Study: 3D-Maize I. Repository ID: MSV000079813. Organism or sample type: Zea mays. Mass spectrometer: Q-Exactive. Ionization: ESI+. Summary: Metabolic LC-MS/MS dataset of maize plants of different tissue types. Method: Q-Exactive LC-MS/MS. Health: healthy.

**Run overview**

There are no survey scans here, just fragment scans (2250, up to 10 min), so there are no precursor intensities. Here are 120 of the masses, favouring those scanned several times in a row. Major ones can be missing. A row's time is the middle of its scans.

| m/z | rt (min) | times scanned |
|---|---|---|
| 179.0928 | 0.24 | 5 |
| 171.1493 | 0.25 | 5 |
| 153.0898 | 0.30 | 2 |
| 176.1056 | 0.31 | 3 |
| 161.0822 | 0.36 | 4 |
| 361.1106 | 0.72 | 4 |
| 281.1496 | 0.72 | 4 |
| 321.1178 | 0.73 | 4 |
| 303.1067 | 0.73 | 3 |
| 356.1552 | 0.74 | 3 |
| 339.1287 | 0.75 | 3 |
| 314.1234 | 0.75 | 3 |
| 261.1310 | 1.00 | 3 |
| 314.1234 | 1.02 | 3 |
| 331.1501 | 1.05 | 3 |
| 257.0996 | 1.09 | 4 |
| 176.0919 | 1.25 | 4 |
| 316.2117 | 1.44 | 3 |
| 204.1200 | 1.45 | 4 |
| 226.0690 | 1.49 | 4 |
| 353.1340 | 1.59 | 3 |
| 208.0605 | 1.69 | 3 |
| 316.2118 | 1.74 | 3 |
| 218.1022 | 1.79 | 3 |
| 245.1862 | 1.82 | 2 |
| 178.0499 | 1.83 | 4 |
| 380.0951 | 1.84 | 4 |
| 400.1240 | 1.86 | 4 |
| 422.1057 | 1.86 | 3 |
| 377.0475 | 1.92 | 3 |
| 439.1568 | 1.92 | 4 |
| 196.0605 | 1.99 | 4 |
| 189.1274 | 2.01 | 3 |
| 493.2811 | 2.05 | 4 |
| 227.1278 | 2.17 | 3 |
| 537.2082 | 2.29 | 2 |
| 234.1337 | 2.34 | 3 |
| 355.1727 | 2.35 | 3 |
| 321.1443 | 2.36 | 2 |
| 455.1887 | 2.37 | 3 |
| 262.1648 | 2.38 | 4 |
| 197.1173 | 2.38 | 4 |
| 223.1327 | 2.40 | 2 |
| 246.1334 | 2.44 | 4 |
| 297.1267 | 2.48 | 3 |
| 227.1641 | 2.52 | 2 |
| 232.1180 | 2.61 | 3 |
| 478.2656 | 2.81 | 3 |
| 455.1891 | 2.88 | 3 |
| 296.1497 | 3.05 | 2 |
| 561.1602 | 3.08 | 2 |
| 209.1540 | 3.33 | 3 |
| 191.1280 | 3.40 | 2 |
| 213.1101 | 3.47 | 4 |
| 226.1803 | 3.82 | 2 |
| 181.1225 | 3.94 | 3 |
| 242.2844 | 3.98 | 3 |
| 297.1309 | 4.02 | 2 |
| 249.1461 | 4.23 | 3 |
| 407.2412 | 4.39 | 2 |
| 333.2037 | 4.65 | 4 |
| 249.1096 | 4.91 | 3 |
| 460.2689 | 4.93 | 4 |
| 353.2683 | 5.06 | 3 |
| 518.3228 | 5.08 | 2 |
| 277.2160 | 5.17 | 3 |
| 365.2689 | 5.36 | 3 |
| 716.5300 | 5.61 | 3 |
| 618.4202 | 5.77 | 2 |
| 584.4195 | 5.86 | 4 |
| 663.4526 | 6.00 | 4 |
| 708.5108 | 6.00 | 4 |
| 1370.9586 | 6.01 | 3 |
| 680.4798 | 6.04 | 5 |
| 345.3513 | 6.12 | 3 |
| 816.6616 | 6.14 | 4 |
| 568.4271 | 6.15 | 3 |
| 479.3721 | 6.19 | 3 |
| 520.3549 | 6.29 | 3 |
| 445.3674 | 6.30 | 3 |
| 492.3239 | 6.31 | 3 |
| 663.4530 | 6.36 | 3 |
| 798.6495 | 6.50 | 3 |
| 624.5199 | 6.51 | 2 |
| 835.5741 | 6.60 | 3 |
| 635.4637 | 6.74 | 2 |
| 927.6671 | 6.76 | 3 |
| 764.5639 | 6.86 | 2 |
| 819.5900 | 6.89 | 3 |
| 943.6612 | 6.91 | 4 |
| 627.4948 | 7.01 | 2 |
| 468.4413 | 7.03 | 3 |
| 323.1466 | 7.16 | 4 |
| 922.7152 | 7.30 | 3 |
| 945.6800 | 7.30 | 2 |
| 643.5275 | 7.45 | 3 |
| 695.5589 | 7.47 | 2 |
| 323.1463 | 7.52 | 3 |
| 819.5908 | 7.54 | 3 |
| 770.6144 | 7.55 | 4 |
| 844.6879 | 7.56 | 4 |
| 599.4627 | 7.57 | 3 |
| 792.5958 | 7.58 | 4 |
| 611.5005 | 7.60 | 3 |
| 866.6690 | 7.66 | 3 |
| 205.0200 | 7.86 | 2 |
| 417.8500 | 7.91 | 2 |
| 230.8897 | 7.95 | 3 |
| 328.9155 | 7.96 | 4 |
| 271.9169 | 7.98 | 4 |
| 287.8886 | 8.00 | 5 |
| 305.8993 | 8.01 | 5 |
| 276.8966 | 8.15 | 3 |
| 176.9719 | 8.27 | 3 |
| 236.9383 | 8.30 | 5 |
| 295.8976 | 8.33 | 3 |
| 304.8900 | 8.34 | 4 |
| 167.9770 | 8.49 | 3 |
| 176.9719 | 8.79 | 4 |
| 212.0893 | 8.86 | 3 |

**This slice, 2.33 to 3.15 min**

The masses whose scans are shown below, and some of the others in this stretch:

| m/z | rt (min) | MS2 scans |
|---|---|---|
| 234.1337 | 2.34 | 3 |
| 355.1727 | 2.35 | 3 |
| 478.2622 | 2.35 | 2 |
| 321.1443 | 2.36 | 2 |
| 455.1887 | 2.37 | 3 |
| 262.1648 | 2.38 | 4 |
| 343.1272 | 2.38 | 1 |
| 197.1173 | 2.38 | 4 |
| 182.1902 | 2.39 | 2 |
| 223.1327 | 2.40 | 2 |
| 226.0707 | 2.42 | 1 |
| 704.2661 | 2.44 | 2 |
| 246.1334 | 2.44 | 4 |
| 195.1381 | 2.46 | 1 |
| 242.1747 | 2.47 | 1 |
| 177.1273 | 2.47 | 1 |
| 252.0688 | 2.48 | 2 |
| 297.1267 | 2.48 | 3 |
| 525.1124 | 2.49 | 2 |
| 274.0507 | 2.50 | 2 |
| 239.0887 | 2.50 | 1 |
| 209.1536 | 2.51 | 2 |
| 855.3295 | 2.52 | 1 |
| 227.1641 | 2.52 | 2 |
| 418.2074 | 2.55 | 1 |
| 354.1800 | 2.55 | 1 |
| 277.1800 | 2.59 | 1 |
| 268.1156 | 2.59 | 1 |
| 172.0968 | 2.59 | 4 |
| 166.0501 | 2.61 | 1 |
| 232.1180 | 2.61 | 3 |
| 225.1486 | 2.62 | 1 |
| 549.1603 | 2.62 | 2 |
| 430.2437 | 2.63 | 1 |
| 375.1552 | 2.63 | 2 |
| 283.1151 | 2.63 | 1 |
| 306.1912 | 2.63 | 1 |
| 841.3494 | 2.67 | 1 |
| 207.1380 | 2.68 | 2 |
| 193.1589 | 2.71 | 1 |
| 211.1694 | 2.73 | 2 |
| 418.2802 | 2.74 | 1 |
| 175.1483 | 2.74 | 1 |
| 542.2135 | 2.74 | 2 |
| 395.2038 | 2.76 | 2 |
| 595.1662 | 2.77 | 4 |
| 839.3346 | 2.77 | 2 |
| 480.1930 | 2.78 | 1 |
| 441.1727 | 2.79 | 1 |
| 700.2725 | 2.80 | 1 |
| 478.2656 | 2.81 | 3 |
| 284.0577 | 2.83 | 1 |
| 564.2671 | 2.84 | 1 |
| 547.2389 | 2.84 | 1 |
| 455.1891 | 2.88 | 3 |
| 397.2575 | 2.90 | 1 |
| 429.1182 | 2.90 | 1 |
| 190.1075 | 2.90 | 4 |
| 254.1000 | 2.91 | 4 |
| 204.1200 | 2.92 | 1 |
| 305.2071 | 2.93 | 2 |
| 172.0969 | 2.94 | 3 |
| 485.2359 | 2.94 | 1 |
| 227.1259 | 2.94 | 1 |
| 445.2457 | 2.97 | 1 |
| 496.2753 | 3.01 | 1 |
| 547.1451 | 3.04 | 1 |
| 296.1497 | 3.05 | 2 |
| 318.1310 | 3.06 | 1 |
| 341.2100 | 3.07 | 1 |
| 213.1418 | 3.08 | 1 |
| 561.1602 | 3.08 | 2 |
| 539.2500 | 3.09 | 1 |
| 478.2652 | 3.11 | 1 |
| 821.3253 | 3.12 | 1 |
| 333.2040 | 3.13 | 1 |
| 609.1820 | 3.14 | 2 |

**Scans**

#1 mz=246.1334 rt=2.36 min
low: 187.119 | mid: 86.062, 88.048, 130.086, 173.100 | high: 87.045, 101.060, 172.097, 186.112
Ion C11H20NO5+, likely [M+H]+ of C11H19NO5; structure open. Estimated probability 0.91. Likely class: Carboxylic acids and derivatives.
Peaks: m/z 186.112 C9H16NO3+ (loss of C2H4O2); m/z 172.097 C8H14NO3+ (loss of C3H6O2); m/z 130.086 C6H12NO2+ (loss of C5H8O3); m/z 101.060 C5H9O2+ (loss of C6H11NO3); m/z 87.045 C4H7O2+ (loss of C7H13NO3)
Ranked candidates for C11H19NO5 [M+H]+: CCC(=O)OCCN(CCOC(C)=O)C(C)=O (in silico): 0.14; CCC(=O)N(CCOC(C)=O)CCOC(C)=O (in silico): 0.05; none of these: 0.81

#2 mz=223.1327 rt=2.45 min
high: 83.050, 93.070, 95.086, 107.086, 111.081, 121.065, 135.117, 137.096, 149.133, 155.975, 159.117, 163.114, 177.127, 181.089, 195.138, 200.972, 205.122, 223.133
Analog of Terrecyclic Acid (C=C1C(=O)CC2C3CCC(C(=O)O)C12CC3(C)C); mass difference -26.0157, -C2H2. So [M+H]+ of C13H18O3. Treat the relationship as a lead only.
Peaks: m/z 223.133 C13H19O3+ precursor; m/z 205.122 C13H17O2+ (loss of H2O); m/z 195.138 C12H19O2+ (loss of CO); m/z 177.127 C12H17O+ (loss of CH2O2); m/z 159.117 C12H15+ (loss of CH2O2 + H2O); m/z 149.133 C11H17+ (loss of C2H2O3); m/z 135.117 C10H15+ (loss of C3H4O3); m/z 121.065 C8H9O+ (loss of C5H10O2); m/z 107.086 C8H11+ (loss of C5H8O3); m/z 95.086 C7H11+ (loss of C6H8O3); m/z 93.070 C7H9+ (loss of C6H10O3); m/z 83.050 C5H7O+ (loss of C8H12O2)

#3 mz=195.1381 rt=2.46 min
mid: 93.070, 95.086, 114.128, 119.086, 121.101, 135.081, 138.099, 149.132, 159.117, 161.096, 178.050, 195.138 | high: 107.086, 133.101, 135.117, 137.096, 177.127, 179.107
The ion is C12H19O2+. Estimated probability 1.00.
Peaks: m/z 195.138 C12H19O2+ precursor; m/z 179.107 C11H15O2+ (loss of CH4); m/z 177.127 C12H17O+ (loss of H2O); m/z 161.096 C11H13O+; m/z 159.117 C12H15+ (loss of 2 H2O); m/z 149.132 C11H17+ (loss of CH2O2); m/z 137.096 C9H13O+ (loss of C3H6O); m/z 135.117 C10H15+ (loss of C2H4O2); m/z 135.081 C9H11O+ (loss of C3H8O); m/z 133.101 C10H13+ (loss of C2H6O2); m/z 121.101 C9H13+ (loss of C3H6O2); m/z 119.086 C9H11+ (loss of C3H8O2); m/z 107.086 C8H11+ (loss of C4H8O2); m/z 95.086 C7H11+ (loss of C5H8O2); m/z 93.070 C7H9+ (loss of C5H10O2)

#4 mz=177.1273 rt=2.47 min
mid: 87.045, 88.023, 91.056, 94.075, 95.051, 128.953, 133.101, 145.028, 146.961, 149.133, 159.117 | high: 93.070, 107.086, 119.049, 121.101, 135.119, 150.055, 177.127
The ion is C12H17O+. Estimated probability 1.00.
Peaks: m/z 177.127 C12H17O+ precursor; m/z 159.117 C12H15+ (loss of H2O); m/z 149.133 C11H17+ (loss of CO); m/z 133.101 C10H13+ (loss of C2H4O); m/z 121.101 C9H13+ (loss of C3H4O); m/z 119.049 C8H7O+ (loss of C4H10); m/z 107.086 C8H11+ (loss of C4H6O); m/z 93.070 C7H9+ (loss of C5H8O)

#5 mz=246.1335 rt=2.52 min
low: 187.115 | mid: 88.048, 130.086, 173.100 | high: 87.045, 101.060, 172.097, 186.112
Ion C11H20NO5+, likely [M+H]+ of C11H19NO5; structure open. Estimated probability 0.91. Likely class: Carboxylic acids and derivatives.
Peaks: m/z 186.112 C9H16NO3+ (loss of C2H4O2); m/z 172.097 C8H14NO3+ (loss of C3H6O2); m/z 130.086 C6H12NO2+ (loss of C5H8O3); m/z 101.060 C5H9O2+ (loss of C6H11NO3); m/z 87.045 C4H7O2+ (loss of C7H13NO3)
Ranked candidates for C11H19NO5 [M+H]+: CCC(=O)OCCN(CCOC(C)=O)C(C)=O (in silico): 0.14; CCC(=O)N(CCOC(C)=O)CCOC(C)=O (in silico): 0.05; none of these: 0.81

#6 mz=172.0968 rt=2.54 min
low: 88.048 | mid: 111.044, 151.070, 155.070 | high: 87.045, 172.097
The ion is C8H14NO3+. Estimated probability 0.99.
Peaks: m/z 172.097 C8H14NO3+ precursor; m/z 155.070 C8H11O3+ (loss of NH3); m/z 111.044 C6H7O2+ (loss of C2H7NO); m/z 87.045 C4H7O2+ (loss of C4H7NO)

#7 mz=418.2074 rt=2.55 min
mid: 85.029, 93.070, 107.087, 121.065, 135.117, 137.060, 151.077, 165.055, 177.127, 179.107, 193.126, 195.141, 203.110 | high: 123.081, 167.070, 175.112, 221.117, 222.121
Ion C19H32NO9+, likely [M+NH4]+ of C19H28O9; structure open. Estimated probability 0.97.
Peaks: m/z 221.117 C13H17O3+ (loss of C6H15NO6); m/z 179.107 C11H15O2+; m/z 177.127 C12H17O+; m/z 175.112 C12H15O+; m/z 167.070 C9H11O3+; m/z 165.055 C9H9O3+; m/z 137.060 C8H9O2+; m/z 135.117 C10H15+; m/z 123.081 C8H11O+; m/z 121.065 C8H9O+; m/z 93.070 C7H9+; m/z 85.029 C4H5O2+

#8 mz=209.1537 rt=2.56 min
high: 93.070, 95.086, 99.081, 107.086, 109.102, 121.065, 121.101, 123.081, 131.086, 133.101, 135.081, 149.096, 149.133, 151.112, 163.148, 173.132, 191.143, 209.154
The ion is C13H21O2+. Estimated probability 1.00.
Peaks: m/z 209.154 C13H21O2+ precursor; m/z 191.143 C13H19O+ (loss of H2O); m/z 173.132 C13H17+ (loss of 2 H2O); m/z 163.148 C12H19+ (loss of CH2O2); m/z 151.112 C10H15O+ (loss of C3H6O); m/z 149.133 C11H17+ (loss of C2H4O2); m/z 149.096 C10H13O+ (loss of C3H8O); m/z 135.081 C9H11O+ (loss of C4H10O); m/z 133.101 C10H13+ (loss of C3H8O2); m/z 131.086 C10H11+; m/z 123.081 C8H11O+ (loss of C5H10O); m/z 121.101 C9H13+ (loss of C4H8O2); m/z 121.065 C8H9O+ (loss of C5H12O); m/z 109.102 C8H13+ (loss of C5H8O2); m/z 107.086 C8H11+ (loss of C5H10O2); m/z 99.081 C6H11O+ (loss of C7H10O); m/z 95.086 C7H11+ (loss of C6H10O2); m/z 93.070 C7H9+ (loss of C6H12O2)

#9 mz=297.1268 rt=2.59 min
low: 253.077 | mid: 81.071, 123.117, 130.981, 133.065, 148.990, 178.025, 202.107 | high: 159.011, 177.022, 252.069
Losses from the precursor: C2H7N to 252.069. Fragments with one fitting formula: 81.071 C6H9+. No confident formula. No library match.

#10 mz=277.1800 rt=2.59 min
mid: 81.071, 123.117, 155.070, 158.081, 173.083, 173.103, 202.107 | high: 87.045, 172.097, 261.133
Ion formula probably C17H25O3+. This spectrum alone may not be enough to confirm it. Some main peaks are unassigned, so the spectrum may be mixed.

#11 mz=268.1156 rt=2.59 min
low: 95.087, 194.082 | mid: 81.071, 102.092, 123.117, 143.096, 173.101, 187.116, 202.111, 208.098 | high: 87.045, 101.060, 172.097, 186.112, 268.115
Ion C11H19NNaO5+, likely [M+Na]+ of C11H19NO5; structure open. Estimated probability 0.85. Likely class: Carboxylic acids and derivatives. Another ion of the same compound would help confirm this.
Peaks: m/z 268.115 C11H19NNaO5+ precursor; m/z 208.098 C11H14NO3+; m/z 194.082 C10H12NO3+; m/z 186.112 C9H16NO3+ (loss of C2H3NaO2); m/z 172.097 C8H14NO3+ (loss of C3H5NaO2); m/z 102.092 C5H12NO+ (loss of C6H7NaO4); m/z 101.060 C5H9O2+ (loss of C6H10NNaO3); m/z 87.045 C4H7O2+ (loss of C7H12NNaO3)

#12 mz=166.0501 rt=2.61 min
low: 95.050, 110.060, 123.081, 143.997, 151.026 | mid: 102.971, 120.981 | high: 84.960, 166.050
Likely calcium adduct ion: CaC2H12N3O3+. Estimated probability 0.59.

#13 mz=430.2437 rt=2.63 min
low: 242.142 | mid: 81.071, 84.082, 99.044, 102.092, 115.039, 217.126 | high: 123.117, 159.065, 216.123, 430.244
Likely COC(=O)CCC(=O)OCCN1C(C)(C)CC(OC(=O)CCC(=O)OC)CC1(C)C (C21H35NO8, [M+H]+). Estimated probability 0.78. Likely class: Carboxylic acids and derivatives.
Peaks: m/z 430.244 C21H36NO8+ precursor; m/z 216.123 C10H18NO4+; m/z 159.065 C7H11O4+; m/z 115.039 C5H7O3+; m/z 102.092 C5H12NO+; m/z 99.044 C5H7O2+; m/z 81.071 C6H9+
Ranked candidates for C21H35NO8 [M+H]+: COC(=O)CCC(=O)OCCN1C(C)(C)CC(OC(=O)CCC(=O)OC)CC1(C)C: 0.78; none of these: 0.22

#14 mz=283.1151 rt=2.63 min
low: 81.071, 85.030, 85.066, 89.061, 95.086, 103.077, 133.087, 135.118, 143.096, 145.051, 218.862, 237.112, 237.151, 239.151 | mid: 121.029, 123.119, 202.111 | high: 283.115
The ion is C12H20NaO6+. Another ion of the same compound would help confirm this.

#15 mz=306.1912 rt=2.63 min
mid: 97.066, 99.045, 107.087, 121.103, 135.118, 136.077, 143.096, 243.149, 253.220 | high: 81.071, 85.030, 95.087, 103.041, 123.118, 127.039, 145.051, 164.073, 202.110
Ion formula probably C14H28NO6+. A better scan would help confirm this.

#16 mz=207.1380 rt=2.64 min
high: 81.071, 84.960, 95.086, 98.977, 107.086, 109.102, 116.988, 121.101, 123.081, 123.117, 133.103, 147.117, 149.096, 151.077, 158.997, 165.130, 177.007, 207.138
The ion is C13H19O2+.

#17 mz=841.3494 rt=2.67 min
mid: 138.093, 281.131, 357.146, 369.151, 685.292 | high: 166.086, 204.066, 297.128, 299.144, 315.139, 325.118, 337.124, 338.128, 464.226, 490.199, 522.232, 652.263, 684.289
No confident formula. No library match.

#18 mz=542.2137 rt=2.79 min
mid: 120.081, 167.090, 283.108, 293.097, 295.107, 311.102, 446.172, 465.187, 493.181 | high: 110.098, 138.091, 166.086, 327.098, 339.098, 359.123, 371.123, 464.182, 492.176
Ion C27H32N3O9+, likely [M+H]+ of C27H31N3O9; structure open. Estimated probability 0.97.
Peaks: m/z 492.176 C26H26N3O7+; m/z 464.182 C25H26N3O6+ (loss of C2H6O3); m/z 446.172 C25H24N3O5+; m/z 371.123 C19H19N2O6+ (loss of C8H13NO3); m/z 359.123 C18H19N2O6+ (loss of C9H13NO3); m/z 339.098 C18H15N2O5+; m/z 327.098 C17H15N2O5+; m/z 311.102 C17H15N2O4+; m/z 295.107 C17H15N2O3+; m/z 293.097 C22H13O+; m/z 283.108 C16H15N2O3+; m/z 166.086 C9H12NO2+; m/z 138.091 C8H12NO+; m/z 120.081 C8H10N+

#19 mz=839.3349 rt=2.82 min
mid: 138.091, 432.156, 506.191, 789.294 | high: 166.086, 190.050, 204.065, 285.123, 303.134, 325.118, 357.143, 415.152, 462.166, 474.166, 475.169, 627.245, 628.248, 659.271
C41H50N4O15, [M+H]+: Ep-PxB-2 or an isomer (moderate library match). C1(O)C(CO)OC(OCCc2c(Cc3[nH]c4c(c3C)C(=O)C(C(=O)OC)C4c3[nH]c(C=C4NC(=O)C(C(O)CO)=C4C)c(C)c3CCC(=O)O)[nH]c(C=O)c2C)C(O)C1O. (Organoheterocyclic compounds / Tetrapyrroles and derivatives).
Peaks: m/z 474.166 C26H24N3O6+; m/z 462.166 C25H24N3O6+; m/z 432.156 C24H22N3O5+; m/z 415.152 C21H23N2O7+; m/z 325.118 C18H17N2O4+; m/z 303.134 C16H19N2O4+; m/z 285.123 C16H17N2O3+; m/z 204.065 C11H10NO3+; m/z 190.050 C10H8NO3+; m/z 166.086 C9H12NO2+; m/z 138.091 C8H12NO+

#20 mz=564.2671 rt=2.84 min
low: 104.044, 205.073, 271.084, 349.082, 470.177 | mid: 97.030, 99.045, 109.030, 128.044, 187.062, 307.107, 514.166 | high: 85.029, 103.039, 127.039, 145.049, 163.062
The ion is C25H42NO13+. Estimated probability 0.99.
Peaks: m/z 307.107 C15H17NO6+•; m/z 187.062 C8H11O5+; m/z 163.062 C9H9NO2+•; m/z 145.049 C6H9O4+; m/z 127.039 C6H7O3+; m/z 109.030 C6H5O2+; m/z 103.039 C4H7O3+; m/z 99.045 C5H7O2+; m/z 85.029 C4H5O2+

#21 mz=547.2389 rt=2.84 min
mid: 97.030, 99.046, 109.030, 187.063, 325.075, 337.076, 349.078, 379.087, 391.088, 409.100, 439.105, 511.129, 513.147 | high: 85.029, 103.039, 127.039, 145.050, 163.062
The ion is C25H39O13+. Estimated probability 0.95.
Peaks: m/z 409.100 C15H21O13+ (loss of C10H18); m/z 391.088 C15H19O12+ (loss of C10H20O); m/z 379.087 C14H19O12+ (loss of C11H20O); m/z 349.078 C13H17O11+ (loss of C12H22O2); m/z 337.076 C12H17O11+; m/z 145.050 C6H9O4+; m/z 127.039 C6H7O3+; m/z 109.030 C6H5O2+; m/z 103.039 C4H7O3+; m/z 85.029 C4H5O2+

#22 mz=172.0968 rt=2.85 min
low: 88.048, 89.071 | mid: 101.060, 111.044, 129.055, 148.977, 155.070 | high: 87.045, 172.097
The ion is C8H14NO3+. Possibly formed in the source. Estimated probability 0.99.
Peaks: m/z 172.097 C8H14NO3+ precursor; m/z 155.070 C8H11O3+ (loss of NH3); m/z 129.055 C6H9O3+ (loss of C2H5N); m/z 111.044 C6H7O2+ (loss of C2H7NO); m/z 101.060 C5H9O2+ (loss of C3H5NO); m/z 87.045 C4H7O2+ (loss of C4H7NO)

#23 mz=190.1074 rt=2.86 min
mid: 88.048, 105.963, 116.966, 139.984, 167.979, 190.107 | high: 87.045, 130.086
The ion is C8H16NO4+. Estimated probability 1.00. Likely class: Carboxylic acids and derivatives.
Peaks: m/z 190.107 C8H16NO4+ precursor; m/z 130.086 C6H12NO2+ (loss of C2H4O2); m/z 87.045 C4H7O2+ (loss of C4H9NO2)

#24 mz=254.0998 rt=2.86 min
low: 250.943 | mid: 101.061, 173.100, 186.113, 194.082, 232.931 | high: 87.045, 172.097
Ion C10H17NNaO5+, likely [M+Na]+ of C10H17NO5; structure open. Estimated probability 0.91. Likely class: Carboxylic acids and derivatives. Another ion of the same compound would help confirm this.
Peaks: m/z 194.082 C10H12NO3+; m/z 186.113 C9H16NO3+ (loss of CHNaO2); m/z 172.097 C8H14NO3+ (loss of C2H3NaO2); m/z 87.045 C4H7O2+ (loss of C6H10NNaO3)

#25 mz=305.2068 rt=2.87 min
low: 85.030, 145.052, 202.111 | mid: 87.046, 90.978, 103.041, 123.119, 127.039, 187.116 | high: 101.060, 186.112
Fragments with one fitting formula: 101.060 C5H9O2+. Candidate ion formulas, none certain: C14H29N2O5+, score 0.21. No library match.

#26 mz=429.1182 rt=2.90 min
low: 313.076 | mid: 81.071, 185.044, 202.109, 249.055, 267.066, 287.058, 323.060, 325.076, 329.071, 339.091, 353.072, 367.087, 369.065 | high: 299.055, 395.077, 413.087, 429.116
Losses from the precursor: C6H10O5 to 267.066, C6H12O6 to 249.055. No confident formula. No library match.

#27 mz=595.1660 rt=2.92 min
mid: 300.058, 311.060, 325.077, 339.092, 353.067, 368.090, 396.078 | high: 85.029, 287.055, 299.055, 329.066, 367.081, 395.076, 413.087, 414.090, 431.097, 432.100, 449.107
The ion is C27H31O15+. Estimated probability 1.00.
Peaks: m/z 449.107 C21H21O11+ (loss of C6H10O4); m/z 431.097 C21H19O10+ (loss of C6H12O5); m/z 413.087 C21H17O9+ (loss of C6H14O6); m/z 368.090 C20H16O7+•; m/z 367.081 C20H15O7+; m/z 353.067 C19H13O7+; m/z 339.092 C12H19O11+; m/z 329.066 C17H13O7+; m/z 325.077 C11H17O11+; m/z 299.055 C16H11O6+; m/z 287.055 C15H11O6+; m/z 85.029 C4H5O2+

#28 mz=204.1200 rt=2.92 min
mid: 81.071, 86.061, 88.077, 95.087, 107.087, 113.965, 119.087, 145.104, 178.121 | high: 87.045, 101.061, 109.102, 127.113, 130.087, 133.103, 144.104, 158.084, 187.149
Fragments with one fitting formula: 130.087 C6H12NO2+. No confident formula. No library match.

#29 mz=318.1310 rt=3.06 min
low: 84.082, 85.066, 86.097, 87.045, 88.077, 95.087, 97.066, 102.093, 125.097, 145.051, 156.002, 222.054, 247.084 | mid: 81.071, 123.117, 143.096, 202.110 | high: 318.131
The ion is C15H21NNaO5+. Another ion of the same compound would help confirm this.

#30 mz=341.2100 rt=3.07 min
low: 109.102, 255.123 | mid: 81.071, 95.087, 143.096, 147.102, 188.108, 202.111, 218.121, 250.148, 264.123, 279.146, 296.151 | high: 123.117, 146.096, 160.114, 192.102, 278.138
Ion formula probably C20H30NaO3+. This spectrum alone may not be enough to confirm it. Some main peaks are unassigned, so the spectrum may be mixed.

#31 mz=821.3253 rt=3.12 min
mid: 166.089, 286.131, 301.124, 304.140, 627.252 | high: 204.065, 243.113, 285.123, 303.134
Ion C41H49N4O14+, likely [M+H]+ of C41H48N4O14; structure open. Estimated probability 0.94. Likely class: Tetrapyrroles and derivatives.
Peaks: m/z 303.134 C16H19N2O4+; m/z 301.124 C21H17O2+; m/z 286.131 C16H18N2O3+•; m/z 285.123 C16H17N2O3+; m/z 243.113 C14H15N2O2+; m/z 204.065 C11H10NO3+
Ranked candidates: COC(=O)C1C(=O)c2c([nH]c(Cc3[nH]c(C=O)c(C)c3CCOC3OC(CO)C(O)C(O)C3O)c2C)C1c1[nH]c(C=C2NC(=O)C(C3CO3)=C2C)c(C)c1CCC(=O)O as [M+H]+ (in silico): 0.10; Ep-PxB-2, COC(=O)C1C(=O)c2c([nH]c(Cc3[nH]c(C=O)c(C)c3CCOC3OC(CO)C(O)C(O)C3O)c2C)C1c1[nH]c(C=C2NC(=O)C(C(O)CO)=C2C)c(C)c1CCC(=O)O as [M+H-H2O]+: 0.04; COC(=O)C1C(=O)c2c([nH]c(Cc3[nH]c(C=O)c(C)c3CCOC3OC(CO)C=C(O)C3O)c2C)C1c1[nH]c(C=C2NC(=O)C(C(O)CO)=C2C)c(C)c1CCC(=O)O as [M+H]+ (in silico): 0.03; none of these: 0.83

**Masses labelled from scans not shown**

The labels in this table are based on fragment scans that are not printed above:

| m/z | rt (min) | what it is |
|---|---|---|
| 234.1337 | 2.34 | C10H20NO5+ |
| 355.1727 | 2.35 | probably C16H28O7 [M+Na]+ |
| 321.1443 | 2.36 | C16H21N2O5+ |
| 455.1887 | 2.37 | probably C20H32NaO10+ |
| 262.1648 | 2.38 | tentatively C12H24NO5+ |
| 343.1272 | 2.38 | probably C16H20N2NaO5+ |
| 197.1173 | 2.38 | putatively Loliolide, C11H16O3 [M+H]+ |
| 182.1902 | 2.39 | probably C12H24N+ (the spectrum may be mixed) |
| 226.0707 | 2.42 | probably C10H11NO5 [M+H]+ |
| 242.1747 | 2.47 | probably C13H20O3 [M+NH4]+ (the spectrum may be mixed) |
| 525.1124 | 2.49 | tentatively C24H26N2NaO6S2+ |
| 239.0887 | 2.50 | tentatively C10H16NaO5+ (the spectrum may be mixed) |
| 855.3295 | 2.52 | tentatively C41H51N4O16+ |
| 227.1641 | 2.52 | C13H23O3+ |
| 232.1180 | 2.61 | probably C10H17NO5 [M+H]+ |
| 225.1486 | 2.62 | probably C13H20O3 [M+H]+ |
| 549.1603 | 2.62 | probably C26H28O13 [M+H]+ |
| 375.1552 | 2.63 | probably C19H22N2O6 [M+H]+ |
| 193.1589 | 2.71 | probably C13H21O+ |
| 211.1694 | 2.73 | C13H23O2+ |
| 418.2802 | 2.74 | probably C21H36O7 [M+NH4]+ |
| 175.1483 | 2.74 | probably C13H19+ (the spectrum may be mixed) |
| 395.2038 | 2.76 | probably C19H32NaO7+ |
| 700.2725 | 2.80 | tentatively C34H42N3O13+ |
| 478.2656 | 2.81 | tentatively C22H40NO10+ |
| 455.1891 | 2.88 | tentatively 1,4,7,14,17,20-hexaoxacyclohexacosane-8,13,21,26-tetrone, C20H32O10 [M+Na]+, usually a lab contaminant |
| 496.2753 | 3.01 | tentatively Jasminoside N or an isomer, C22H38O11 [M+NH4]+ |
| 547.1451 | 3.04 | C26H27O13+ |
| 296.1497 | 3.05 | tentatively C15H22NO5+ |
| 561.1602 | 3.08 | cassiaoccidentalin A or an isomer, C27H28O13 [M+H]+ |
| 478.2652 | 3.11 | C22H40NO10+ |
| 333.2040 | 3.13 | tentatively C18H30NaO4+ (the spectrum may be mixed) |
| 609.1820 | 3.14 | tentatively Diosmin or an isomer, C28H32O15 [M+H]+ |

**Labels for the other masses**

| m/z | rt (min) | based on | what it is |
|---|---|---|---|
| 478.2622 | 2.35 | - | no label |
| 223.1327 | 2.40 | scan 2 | probably C13H18O3 [M+H]+ |
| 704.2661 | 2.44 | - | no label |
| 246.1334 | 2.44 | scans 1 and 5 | probably C11H19NO5 [M+H]+ |
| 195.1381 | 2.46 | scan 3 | C12H19O2+ |
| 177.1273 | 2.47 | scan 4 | C12H17O+ |
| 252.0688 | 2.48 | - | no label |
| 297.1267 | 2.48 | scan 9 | no label |
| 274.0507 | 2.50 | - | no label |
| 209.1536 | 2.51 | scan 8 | C13H21O2+ |
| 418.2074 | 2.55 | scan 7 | probably C19H28O9 [M+NH4]+ |
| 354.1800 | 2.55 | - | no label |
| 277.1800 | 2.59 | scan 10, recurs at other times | tentatively C17H25O3+ (the spectrum may be mixed) (perhaps background, or a peak's tail) |
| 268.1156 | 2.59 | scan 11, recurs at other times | probably C11H19NO5 [M+Na]+ (perhaps background, or a peak's tail) |
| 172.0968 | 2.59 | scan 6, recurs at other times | C8H14NO3+ (perhaps background, or a peak's tail) |
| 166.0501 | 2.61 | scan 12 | probably a calcium adduct ion |
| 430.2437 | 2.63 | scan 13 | likely COC(=O)CCC(=O)OCCN1C(C)(C)CC(OC(=O)CCC(=O)OC)CC1(C)C, C21H35NO8 [M+H]+, usually a lab contaminant |
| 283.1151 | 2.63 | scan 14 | probably C12H20NaO6+ |
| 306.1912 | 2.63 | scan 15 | tentatively C14H28NO6+ |
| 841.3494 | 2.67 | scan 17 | no label |
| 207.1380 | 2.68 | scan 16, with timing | probably [M+H-H2O]+ of the molecule that gives 225.1486 (C13H20O3) |
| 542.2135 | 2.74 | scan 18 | probably C27H31N3O9 [M+H]+ |
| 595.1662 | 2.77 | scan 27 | C27H31O15+ |
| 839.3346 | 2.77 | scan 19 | tentatively Ep-PxB-2 or an isomer, C41H50N4O15 [M+H]+ |
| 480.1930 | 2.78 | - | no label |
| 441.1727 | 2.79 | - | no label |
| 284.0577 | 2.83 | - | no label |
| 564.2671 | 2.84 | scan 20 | C25H42NO13+ |
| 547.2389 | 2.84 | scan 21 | C25H39O13+ |
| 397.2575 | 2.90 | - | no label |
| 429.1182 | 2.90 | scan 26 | no label |
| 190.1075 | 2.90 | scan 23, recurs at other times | C8H16NO4+ (perhaps background, or a peak's tail) |
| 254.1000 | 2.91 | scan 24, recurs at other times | probably C10H17NO5 [M+Na]+ (perhaps background, or a peak's tail) |
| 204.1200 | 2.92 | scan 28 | no label |
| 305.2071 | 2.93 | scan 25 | no label |
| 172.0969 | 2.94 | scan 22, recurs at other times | C8H14NO3+ (perhaps background, or a peak's tail) |
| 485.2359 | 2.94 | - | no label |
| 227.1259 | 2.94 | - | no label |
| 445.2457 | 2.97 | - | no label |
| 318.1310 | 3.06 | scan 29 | probably C15H21NNaO5+ |
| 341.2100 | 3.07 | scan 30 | tentatively C20H30NaO3+ (the spectrum may be mixed) |
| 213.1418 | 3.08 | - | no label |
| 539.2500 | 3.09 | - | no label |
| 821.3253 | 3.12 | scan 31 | probably C41H48N4O14 [M+H]+ |

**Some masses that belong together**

- At 2.62 min, 2 masses probably come from one molecule, C13H20O3: 225.1486 [M+H]+ and 207.1380 [M+H-H2O]+.